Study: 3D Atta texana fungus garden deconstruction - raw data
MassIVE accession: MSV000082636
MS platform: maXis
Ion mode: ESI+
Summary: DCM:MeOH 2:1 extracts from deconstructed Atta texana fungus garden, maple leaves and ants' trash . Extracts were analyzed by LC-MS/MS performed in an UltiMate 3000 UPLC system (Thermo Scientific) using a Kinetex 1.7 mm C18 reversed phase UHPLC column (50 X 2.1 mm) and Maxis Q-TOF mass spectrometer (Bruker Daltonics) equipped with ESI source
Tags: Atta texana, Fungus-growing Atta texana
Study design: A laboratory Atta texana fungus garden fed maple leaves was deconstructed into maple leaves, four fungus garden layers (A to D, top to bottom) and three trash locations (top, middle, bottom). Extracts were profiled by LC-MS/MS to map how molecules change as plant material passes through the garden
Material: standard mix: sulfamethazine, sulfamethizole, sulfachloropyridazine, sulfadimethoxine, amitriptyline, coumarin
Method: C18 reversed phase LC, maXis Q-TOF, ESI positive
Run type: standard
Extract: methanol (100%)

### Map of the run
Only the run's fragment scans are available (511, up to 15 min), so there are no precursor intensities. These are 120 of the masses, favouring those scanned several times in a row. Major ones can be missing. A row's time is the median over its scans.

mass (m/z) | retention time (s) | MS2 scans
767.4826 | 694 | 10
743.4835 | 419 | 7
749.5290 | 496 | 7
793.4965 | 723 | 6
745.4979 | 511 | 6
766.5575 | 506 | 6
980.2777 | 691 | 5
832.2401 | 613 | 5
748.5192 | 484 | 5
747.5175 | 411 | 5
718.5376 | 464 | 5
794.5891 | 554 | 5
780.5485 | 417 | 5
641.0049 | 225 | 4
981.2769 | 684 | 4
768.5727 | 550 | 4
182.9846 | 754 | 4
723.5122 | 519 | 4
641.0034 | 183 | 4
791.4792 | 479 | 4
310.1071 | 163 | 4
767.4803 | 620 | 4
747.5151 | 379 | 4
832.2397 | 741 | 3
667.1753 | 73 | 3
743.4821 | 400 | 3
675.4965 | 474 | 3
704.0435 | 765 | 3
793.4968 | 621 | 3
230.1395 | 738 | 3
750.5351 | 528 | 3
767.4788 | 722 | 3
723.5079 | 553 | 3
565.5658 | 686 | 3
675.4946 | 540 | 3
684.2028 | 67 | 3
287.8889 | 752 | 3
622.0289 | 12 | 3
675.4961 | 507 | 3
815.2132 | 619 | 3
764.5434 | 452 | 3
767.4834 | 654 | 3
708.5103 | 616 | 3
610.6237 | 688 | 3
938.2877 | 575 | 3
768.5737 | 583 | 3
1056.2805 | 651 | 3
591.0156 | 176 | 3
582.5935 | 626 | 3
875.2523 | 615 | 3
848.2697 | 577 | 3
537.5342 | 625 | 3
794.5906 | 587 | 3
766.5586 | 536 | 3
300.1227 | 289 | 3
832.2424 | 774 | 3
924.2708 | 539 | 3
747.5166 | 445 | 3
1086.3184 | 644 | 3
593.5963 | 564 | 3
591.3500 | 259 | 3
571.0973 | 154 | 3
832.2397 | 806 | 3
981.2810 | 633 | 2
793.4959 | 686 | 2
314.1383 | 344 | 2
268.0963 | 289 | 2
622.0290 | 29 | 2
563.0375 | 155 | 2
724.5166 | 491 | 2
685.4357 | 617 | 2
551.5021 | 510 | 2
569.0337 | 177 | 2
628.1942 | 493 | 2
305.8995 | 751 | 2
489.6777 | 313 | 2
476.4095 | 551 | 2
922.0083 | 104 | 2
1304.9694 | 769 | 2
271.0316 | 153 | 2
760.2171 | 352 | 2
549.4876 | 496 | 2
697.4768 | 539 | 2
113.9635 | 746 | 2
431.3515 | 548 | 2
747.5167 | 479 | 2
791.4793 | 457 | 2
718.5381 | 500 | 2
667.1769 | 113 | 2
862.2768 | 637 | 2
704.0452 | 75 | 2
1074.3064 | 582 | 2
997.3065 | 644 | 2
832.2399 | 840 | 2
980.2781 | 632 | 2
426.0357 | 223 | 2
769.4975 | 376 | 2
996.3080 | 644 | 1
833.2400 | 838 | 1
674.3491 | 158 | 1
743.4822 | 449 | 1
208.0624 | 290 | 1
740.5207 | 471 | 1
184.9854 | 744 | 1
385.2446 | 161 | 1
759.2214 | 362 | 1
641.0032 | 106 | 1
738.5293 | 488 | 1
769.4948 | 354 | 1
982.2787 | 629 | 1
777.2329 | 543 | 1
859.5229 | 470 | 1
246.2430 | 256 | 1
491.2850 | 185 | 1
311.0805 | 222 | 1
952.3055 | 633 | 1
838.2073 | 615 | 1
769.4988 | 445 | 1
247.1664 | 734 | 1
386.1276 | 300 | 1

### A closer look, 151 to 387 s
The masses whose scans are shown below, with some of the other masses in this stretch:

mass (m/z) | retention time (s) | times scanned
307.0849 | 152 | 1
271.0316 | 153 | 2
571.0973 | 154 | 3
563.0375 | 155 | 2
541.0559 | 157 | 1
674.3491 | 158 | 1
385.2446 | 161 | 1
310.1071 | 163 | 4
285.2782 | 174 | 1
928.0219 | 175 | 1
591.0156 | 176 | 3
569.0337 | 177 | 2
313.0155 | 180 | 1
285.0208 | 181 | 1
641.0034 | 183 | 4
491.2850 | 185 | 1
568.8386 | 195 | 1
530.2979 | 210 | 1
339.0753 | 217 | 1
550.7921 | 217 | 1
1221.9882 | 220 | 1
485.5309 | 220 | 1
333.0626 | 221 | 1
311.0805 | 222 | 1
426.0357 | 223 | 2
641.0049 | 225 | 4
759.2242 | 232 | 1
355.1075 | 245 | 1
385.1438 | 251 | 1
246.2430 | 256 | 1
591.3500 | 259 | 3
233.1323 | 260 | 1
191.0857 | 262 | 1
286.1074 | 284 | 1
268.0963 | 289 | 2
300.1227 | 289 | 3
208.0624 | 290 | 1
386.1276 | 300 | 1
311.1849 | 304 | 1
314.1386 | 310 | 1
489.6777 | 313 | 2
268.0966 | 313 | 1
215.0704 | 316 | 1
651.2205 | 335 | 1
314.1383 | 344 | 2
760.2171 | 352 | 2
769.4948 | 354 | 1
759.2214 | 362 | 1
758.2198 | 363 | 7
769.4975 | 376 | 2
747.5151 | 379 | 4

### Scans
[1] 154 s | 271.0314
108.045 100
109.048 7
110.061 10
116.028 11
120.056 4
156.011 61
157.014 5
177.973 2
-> C9H10N4O2S2, [M+H]+: sulfamethizole or an isomer (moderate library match). Cc1nnc(NS(=O)(=O)c2ccc(N)cc2)s1.
Peak assignments: m/z 177.973 C3H4N3O2S2+ loss of C6H7N | m/z 156.011 C6H6NO2S+ | m/z 116.028 C3H6N3S+ | m/z 110.061 C6H8NO+ | m/z 108.045 C6H6NO+

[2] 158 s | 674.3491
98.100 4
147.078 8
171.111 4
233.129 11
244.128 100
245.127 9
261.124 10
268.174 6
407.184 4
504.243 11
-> Ion C32H48N7O9+, likely [M+H]+ of C32H47N7O9; structure open.
Peak assignments: m/z 407.184 C25H27O5+ | m/z 261.124 C14H17N2O3+ | m/z 244.128 C10H18N3O4+ | m/z 233.129 C13H17N2O2+
Chance of each structure for C32H47N7O9 [M+H]+: 51% CC(N)C(=O)NC(C(=O)N1CCCC1C(=O)NC(Cc1ccc(O)cc1)C(=O)N1CCCC1C(=O)NC(CCC(N)=O)C(=O)O)C(C)C | 49% something else

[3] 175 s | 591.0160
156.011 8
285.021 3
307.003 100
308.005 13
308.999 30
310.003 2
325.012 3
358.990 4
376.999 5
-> Composition C20H18Cl2N8NaO4S2+; not identified further. Likely class: Benzene and substituted derivatives.

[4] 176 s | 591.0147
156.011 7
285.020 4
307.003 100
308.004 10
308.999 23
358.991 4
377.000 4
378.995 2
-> Composition C20H18Cl2N8NaO4S2+; not identified further.

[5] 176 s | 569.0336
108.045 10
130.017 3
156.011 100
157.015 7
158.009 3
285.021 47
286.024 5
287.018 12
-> Composition C20H19Cl2N8O4S2+; not identified further.
Peak assignments: m/z 156.011 C6H6NO2S+ | m/z 108.045 C6H6NO+

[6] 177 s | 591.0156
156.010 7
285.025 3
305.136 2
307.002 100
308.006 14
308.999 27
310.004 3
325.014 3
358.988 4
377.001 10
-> Composition C20H18Cl2N8NaO4S2+; not identified further.

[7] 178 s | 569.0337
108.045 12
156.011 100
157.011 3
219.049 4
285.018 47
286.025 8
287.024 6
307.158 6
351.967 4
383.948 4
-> Composition C20H19Cl2N8O4S2+; not identified further. Likely class: Benzene and substituted derivatives.

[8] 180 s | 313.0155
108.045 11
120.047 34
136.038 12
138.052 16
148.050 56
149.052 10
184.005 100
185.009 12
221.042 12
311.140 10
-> Ion C11H10ClN4O3S+, likely [M+H]+ of C11H9ClN4O3S; structure open.
Peak assignments: m/z 148.050 C7H6N3O+ | m/z 136.038 C5H4N4O+• | m/z 108.045 C6H6NO+
Chance of each structure for C11H9ClN4O3S [M+H]+: 23% N-[4-[(6-chloropyridazin-3-yl)sulfamoyl]phenyl]formamide, O=CNc1ccc(S(=O)(=O)Nc2ccc(Cl)nn2)cc1 (in silico) | 77% something else

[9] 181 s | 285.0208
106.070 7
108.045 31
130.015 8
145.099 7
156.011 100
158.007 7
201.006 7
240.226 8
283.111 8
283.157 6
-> [M+H]+ of C10H9ClN4O2S; best candidate, uncertain: Sulfachloropyridazine, Nc1ccc(S(=O)(=O)Nc2ccc(Cl)nn2)cc1.
Peak assignments: m/z 156.011 C6H6NO2S+ | m/z 108.045 C6H6NO+
Chance of each structure for C10H9ClN4O2S [M+H]+: 56% Sulfachloropyridazine, Nc1ccc(S(=O)(=O)Nc2ccc(Cl)nn2)cc1 | 38% Sulfaclozine, Nc1ccc(S(=O)(=O)Nc2cncc(Cl)n2)cc1 | 6% something else

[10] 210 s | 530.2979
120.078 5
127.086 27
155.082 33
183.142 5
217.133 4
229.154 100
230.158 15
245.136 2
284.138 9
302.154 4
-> Ion C27H40N5O6+, likely [M+H]+ of C27H39N5O6; structure open.
Peak assignments: m/z 284.138 C16H18N3O2+ | m/z 229.154 C11H21N2O3+ | m/z 217.133 C13H17N2O+ | m/z 155.082 C7H11N2O2+ | m/z 127.086 C6H11N2O+
Chance of each structure for C27H39N5O6 [M+H]+: 49% CCC(C)C(NC(=O)C1CCCN1C(=O)C(Cc1ccccc1)NC(=O)C1CCCN1C(=O)CN)C(=O)O | 21% CC(C)CC(NC(=O)C1CCCN1C(=O)C(Cc1ccccc1)NC(=O)C1CCCN1C(=O)CN)C(=O)O | 30% something else

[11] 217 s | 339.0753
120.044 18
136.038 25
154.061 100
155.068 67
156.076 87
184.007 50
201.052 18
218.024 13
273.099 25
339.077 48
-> Ion C13H15N4O5S+, likely [M+H]+ of C13H14N4O5S; structure open. Likely class: Benzene and substituted derivatives.
Peak assignments: m/z 339.077 C13H15N4O5S+ (precursor) | m/z 273.099 C13H13N4O3+ loss of H2O2S | m/z 218.024 C8H10O5S+• | m/z 156.076 C6H10N3O2+ | m/z 155.068 C6H9N3O2+• | m/z 154.061 C6H8N3O2+ | m/z 136.038 C5H4N4O+• | m/z 120.044 C7H6NO+
Chance of each structure for C13H14N4O5S [M+H]+: 49% COc1cc(NS(=O)(=O)c2ccc(NC=O)cc2)nc(OC)n1 | 6% COc1cc(OC)nc(NS(=O)(=O)c2ccc(NC=O)cc2)n1 (in silico) | 45% something else

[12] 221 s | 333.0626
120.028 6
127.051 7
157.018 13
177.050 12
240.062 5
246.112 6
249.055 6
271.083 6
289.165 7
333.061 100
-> Likely Sulfadimethoxine, COc1cc(NS(=O)(=O)c2ccc(N)cc2)nc(OC)n1 (C12H14N4O4S, [M+Na]+). Another ion of the same compound would help confirm this.
Peak assignments: m/z 333.061 C12H14N4NaO4S+ (precursor) | m/z 246.112 C12H14N4O2+• | m/z 157.018 C4H5N4OS+

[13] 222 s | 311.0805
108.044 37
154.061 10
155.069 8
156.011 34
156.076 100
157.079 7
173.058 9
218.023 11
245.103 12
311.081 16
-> Comes out with scan 12, and the two masses fit one molecule, C12H14N4O4S, as [M+Na]+ there and [M+H]+ here. So this ion is probably C12H15N4O4S+.
Peak assignments: m/z 311.081 C12H15N4O4S+ (precursor) | m/z 245.103 C12H13N4O2+ loss of H2O2S | m/z 218.023 C6H8N3O4S+ loss of C6H7N | m/z 156.076 C6H10N3O2+ | m/z 156.011 C6H6NO2S+ | m/z 154.061 C6H8N3O2+ | m/z 108.044 C6H6NO+

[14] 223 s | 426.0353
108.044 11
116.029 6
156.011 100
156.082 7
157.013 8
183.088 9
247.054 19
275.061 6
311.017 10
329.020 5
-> Ion C15H16N5O4S3+, likely [M+H]+ of C15H15N5O4S3; structure open.
Peak assignments: m/z 329.020 C11H13N4O2S3+ loss of C4H3NO2 | m/z 275.061 C12H11N4O2S+ | m/z 247.054 C12H11N2O2S+ | m/z 183.088 C7H11N4O2+ | m/z 156.011 C6H6NO2S+ | m/z 108.044 C6H6NO+
Chance of each structure for C15H15N5O4S3 [M+H]+: 22% Cc1nnc(NS(=O)(=O)c2ccc(NS(=O)(=O)c3ccc(N)cc3)cc2)s1 (in silico) | 78% something else

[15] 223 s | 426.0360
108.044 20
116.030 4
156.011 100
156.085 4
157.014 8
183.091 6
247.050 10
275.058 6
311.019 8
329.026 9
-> Ion C15H16N5O4S3+, likely [M+H]+ of C15H15N5O4S3; structure open.
Peak assignments: m/z 247.050 C7H11N4O4S+ | m/z 156.011 C6H6NO2S+ | m/z 108.044 C6H6NO+
Chance of each structure for C15H15N5O4S3 [M+H]+: 22% Cc1nnc(NS(=O)(=O)c2ccc(NS(=O)(=O)c3ccc(N)cc3)cc2)s1 (in silico) | 78% something else

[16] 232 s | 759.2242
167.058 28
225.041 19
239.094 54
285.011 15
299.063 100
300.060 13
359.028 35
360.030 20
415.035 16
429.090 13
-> Likely siloxane background ion.

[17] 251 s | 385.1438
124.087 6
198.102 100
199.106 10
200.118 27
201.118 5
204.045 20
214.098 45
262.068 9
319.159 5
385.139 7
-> Ion C18H21N6O2S+, likely [M+H]+ of C18H20N6O2S; structure open.
Peak assignments: m/z 385.139 C18H21N6O2S+ (precursor) | m/z 214.098 C12H12N3O+ | m/z 204.045 C9H8N4S+• | m/z 200.118 C12H14N3+ | m/z 124.087 C6H10N3+
Chance of each structure for C18H20N6O2S [M+H]+: 23% Cc1cc(C)nc(Nc2ccc(S(=O)(=O)Nc3nc(C)cc(C)n3)cc2)n1 (in silico) | 77% something else

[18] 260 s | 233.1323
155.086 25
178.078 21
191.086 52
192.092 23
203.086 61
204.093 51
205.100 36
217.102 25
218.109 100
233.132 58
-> Composition C18H17+; not identified further.
Peak assignments: m/z 233.132 C18H17+ (precursor) | m/z 218.109 C17H14+• | m/z 217.102 C17H13+ loss of CH4 | m/z 205.100 C16H13+ loss of C2H4 | m/z 204.093 C16H12+• | m/z 192.092 C15H12+• | m/z 191.086 C15H11+ loss of C3H6 | m/z 178.078 C14H10+• | m/z 155.086 C12H11+ loss of C6H6

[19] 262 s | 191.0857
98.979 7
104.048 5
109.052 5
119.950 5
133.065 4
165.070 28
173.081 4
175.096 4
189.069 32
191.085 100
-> Ion formula probably C15H11+.

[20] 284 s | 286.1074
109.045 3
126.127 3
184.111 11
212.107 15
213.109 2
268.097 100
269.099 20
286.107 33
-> Losses from the precursor: H2O to 268.097, C2H2O3 to 212.107. Formula: undetermined. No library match.

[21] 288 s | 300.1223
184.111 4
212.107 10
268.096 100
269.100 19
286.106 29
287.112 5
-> Ion C17H18NO4+, likely [M+H]+ of C17H17NO4; structure open.
Peak assignments: m/z 286.106 C16H16NO4+ loss of CH2 | m/z 268.096 C16H14NO3+ loss of CH4O | m/z 212.107 C14H14NO+ loss of C3H4O3
Chance of each structure for C17H17NO4 [M+H]+: 20% COC(=O)c1cc2cc3c4c(c2oc1=O)CCCN4CCC3 (in silico) | 80% something else

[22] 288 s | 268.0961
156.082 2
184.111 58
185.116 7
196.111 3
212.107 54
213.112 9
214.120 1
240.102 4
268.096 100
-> Composition C16H14NO3+; not identified further. Likely class: Coumarins and derivatives.
Peak assignments: m/z 268.096 C16H14NO3+ (precursor) | m/z 240.102 C15H14NO2+ loss of CO | m/z 212.107 C14H14NO+ loss of C2O2 | m/z 196.111 C14H14N+ loss of C2O3 | m/z 184.111 C13H14N+ loss of C3O3

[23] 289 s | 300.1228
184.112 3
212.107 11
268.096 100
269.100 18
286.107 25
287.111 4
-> Ion C17H18NO4+, likely [M+H]+ of C17H17NO4; structure open. Likely class: Coumarins and derivatives.
Peak assignments: m/z 286.107 C16H16NO4+ loss of CH2 | m/z 268.096 C16H14NO3+ loss of CH4O | m/z 212.107 C14H14NO+ loss of C3H4O3
Chance of each structure for C17H17NO4 [M+H]+: 20% COC(=O)c1cc2cc3c4c(c2oc1=O)CCCN4CCC3 (in silico) | 80% something else

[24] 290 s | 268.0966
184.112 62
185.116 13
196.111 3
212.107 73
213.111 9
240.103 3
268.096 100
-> Composition C16H14NO3+; not identified further.
Peak assignments: m/z 268.096 C16H14NO3+ (precursor) | m/z 212.107 C14H14NO+ loss of C2O2 | m/z 184.112 C13H14N+ loss of C3O3

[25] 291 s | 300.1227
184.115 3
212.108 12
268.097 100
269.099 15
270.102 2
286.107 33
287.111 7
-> Ion C17H18NO4+, likely [M+H]+ of C17H17NO4; structure open.
Peak assignments: m/z 286.107 C16H16NO4+ loss of CH2 | m/z 268.097 C16H14NO3+ loss of CH4O | m/z 212.108 C14H14NO+ loss of C3H4O3
Chance of each structure for C17H17NO4 [M+H]+: 20% COC(=O)c1cc2cc3c4c(c2oc1=O)CCCN4CCC3 (in silico) | 80% something else

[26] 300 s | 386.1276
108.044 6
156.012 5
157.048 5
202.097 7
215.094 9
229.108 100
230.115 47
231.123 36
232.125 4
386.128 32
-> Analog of Sulfapyrazole (Cc1cc(NS(=O)(=O)c2ccc(N)cc2)n(-c2ccccc2)n1); mass difference +57.0215, +C2H3NO. (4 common, 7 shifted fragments) Ion C18H20N5O3S+, neutral C18H19N5O3S. The formula is firmer than the structure.
Peak assignments: m/z 386.128 C18H20N5O3S+ (precursor) | m/z 231.123 C12H15N4O+ | m/z 230.115 C12H14N4O+• | m/z 229.108 C12H13N4O+ | m/z 202.097 C11H12N3O+ | m/z 156.012 C6H6NO2S+ | m/z 108.044 C6H6NO+

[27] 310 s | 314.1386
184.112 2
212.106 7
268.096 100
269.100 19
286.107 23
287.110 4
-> [M+H]+ of C18H19NO4: Coumarin 314, CCOC(=O)c1cc2cc3c4c(c2oc1=O)CCCN4CCC3.
Peak assignments: m/z 286.107 C16H16NO4+ loss of C2H4 | m/z 268.096 C16H14NO3+ loss of C2H6O | m/z 212.106 C14H14NO+
Chance of each structure for C18H19NO4 [M+H]+: 93% Coumarin 314, CCOC(=O)c1cc2cc3c4c(c2oc1=O)CCCN4CCC3 | 7% something else

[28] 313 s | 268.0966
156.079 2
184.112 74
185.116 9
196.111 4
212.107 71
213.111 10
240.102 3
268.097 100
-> Composition C16H14NO3+; not identified further. Likely class: Coumarins and derivatives.
Peak assignments: m/z 268.097 C16H14NO3+ (precursor) | m/z 212.107 C14H14NO+ loss of C2O2 | m/z 196.111 C14H14N+ loss of C2O3 | m/z 184.112 C13H14N+ loss of C3O3

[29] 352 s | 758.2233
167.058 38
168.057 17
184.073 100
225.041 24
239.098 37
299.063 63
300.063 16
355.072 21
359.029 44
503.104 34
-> Likely siloxane background ion.

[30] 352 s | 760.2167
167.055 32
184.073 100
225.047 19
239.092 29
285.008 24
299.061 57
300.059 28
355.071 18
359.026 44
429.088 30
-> Likely siloxane background ion.

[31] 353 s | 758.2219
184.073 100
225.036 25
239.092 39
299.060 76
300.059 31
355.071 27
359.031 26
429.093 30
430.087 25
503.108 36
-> Likely siloxane background ion.

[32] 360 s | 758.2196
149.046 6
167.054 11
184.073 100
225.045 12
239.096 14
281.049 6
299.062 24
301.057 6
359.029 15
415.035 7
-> Likely siloxane background ion.

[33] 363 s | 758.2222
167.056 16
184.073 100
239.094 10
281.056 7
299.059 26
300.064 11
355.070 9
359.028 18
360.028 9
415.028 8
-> Likely siloxane background ion.

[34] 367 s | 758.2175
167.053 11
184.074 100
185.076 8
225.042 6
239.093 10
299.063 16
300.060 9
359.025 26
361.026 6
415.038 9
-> Likely siloxane background ion.

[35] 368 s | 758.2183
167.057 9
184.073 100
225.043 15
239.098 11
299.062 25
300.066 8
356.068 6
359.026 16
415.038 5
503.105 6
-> Likely siloxane background ion.

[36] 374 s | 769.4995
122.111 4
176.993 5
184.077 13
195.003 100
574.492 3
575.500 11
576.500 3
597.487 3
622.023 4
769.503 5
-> Ion formula probably C40H75NaO10P+.
Peak assignments: m/z 769.503 C40H75NaO10P+ (precursor) | m/z 195.003 C3H9NaO6P+ | m/z 176.993 C3H7NaO5P+

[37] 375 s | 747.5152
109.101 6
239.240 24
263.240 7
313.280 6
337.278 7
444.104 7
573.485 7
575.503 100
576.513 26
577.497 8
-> Ion formula probably C40H76O10P+.
Peak assignments: m/z 577.497 C33H70O5P+ | m/z 576.513 C37H68O4+• | m/z 575.503 C37H67O4+ | m/z 573.485 C37H65O4+ | m/z 109.101 C8H13+

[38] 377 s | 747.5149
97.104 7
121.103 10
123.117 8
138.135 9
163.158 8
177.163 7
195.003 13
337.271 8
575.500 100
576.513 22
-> Ion formula probably C40H76O10P+.
Peak assignments: m/z 576.513 C37H68O4+• | m/z 575.500 C37H67O4+ | m/z 177.163 C13H21+ | m/z 123.117 C9H15+

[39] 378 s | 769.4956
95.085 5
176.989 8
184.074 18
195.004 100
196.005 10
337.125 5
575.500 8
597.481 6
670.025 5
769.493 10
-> Ion C40H75NaO10P+, likely [M+Na]+ of C40H75O10P; structure open.
Peak assignments: m/z 769.493 C40H75NaO10P+ (precursor) | m/z 575.500 C35H68NaO4+ | m/z 95.085 C7H11+

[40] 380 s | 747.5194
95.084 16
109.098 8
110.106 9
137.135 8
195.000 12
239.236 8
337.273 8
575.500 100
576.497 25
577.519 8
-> Elutes with scan 39, and together they fit one molecule, C40H75O10P, as [M+Na]+ there and [M+H]+ here. So this ion is probably C40H76O10P+.

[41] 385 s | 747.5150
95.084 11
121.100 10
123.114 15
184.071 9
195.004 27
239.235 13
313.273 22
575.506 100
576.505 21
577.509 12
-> Appears at about the same time as scan 39, and the two masses fit one molecule, C40H75O10P, as [M+Na]+ there and [M+H]+ here. The ion is then C40H76O10P+.

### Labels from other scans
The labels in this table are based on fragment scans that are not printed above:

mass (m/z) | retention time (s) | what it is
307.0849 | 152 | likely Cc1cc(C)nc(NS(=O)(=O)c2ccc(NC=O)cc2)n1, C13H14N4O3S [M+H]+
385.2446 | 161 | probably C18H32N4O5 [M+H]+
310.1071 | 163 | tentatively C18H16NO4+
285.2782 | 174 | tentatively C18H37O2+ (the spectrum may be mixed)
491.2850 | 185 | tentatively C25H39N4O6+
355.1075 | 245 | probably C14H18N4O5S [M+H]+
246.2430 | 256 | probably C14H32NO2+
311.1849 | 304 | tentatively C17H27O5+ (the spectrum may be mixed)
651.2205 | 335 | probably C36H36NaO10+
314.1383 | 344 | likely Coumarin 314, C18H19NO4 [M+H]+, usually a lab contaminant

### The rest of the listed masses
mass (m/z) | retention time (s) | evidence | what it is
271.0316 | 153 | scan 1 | tentatively sulfamethizole or an isomer, C9H10N4O2S2 [M+H]+, often an added standard
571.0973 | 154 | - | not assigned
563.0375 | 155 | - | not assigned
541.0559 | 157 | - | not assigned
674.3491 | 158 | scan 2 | probably C32H47N7O9 [M+H]+
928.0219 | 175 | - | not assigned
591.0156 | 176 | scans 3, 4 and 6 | C20H18Cl2N8NaO4S2+
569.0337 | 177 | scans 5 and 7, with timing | probably [2M+H]+ of the molecule that gives 285.0208 (tentatively Sulfachloropyridazine), often an added standard
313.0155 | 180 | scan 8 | probably C11H9ClN4O3S [M+H]+
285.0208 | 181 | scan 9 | tentatively Sulfachloropyridazine, C10H9ClN4O2S [M+H]+, often an added standard
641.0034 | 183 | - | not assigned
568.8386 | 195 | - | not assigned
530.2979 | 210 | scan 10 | probably C27H39N5O6 [M+H]+
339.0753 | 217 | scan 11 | probably C13H14N4O5S [M+H]+
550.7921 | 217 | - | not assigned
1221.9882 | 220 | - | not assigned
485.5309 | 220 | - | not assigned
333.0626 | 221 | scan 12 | likely Sulfadimethoxine, C12H14N4O4S [M+Na]+, often an added standard
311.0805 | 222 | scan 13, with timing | probably [M+H]+ of the molecule that gives 333.0626 (likely Sulfadimethoxine), often an added standard
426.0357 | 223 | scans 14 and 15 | probably C15H15N5O4S3 [M+H]+
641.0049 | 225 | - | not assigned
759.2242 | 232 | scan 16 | probably a siloxane background ion
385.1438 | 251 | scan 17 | probably C18H20N6O2S [M+H]+
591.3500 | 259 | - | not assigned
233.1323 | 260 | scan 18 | C18H17+
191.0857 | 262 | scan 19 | tentatively C15H11+
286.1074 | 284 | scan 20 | not assigned
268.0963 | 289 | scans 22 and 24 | C16H14NO3+
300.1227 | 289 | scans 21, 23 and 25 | probably C17H17NO4 [M+H]+
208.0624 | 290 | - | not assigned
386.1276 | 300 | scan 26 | C18H20N5O3S+
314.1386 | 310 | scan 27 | Coumarin 314, C18H19NO4 [M+H]+, usually a lab contaminant
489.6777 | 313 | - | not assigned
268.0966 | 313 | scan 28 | C16H14NO3+
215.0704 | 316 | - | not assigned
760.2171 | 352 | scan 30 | probably a siloxane background ion
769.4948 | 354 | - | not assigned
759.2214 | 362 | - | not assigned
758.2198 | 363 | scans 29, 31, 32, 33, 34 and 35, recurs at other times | probably a siloxane background ion (perhaps background, or a peak's tail)
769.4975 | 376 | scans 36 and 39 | probably C40H75O10P [M+Na]+
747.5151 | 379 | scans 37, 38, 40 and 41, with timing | probably [M+H]+ of the molecule that gives 769.4975 (C40H75O10P)

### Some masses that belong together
- At 181 s, 2 masses probably come from one molecule, tentatively Sulfachloropyridazine (C10H9ClN4O2S), often an added standard: 285.0208 [M+H]+ and 569.0337 [2M+H]+.
- At 221 s, 2 masses probably come from one molecule, likely Sulfadimethoxine (C12H14N4O4S), often an added standard: 333.0626 [M+Na]+ and 311.0805 [M+H]+.
- At 376 s, 2 masses probably come from one molecule, C40H75O10P: 769.4975 [M+Na]+ and 747.5151 [M+H]+.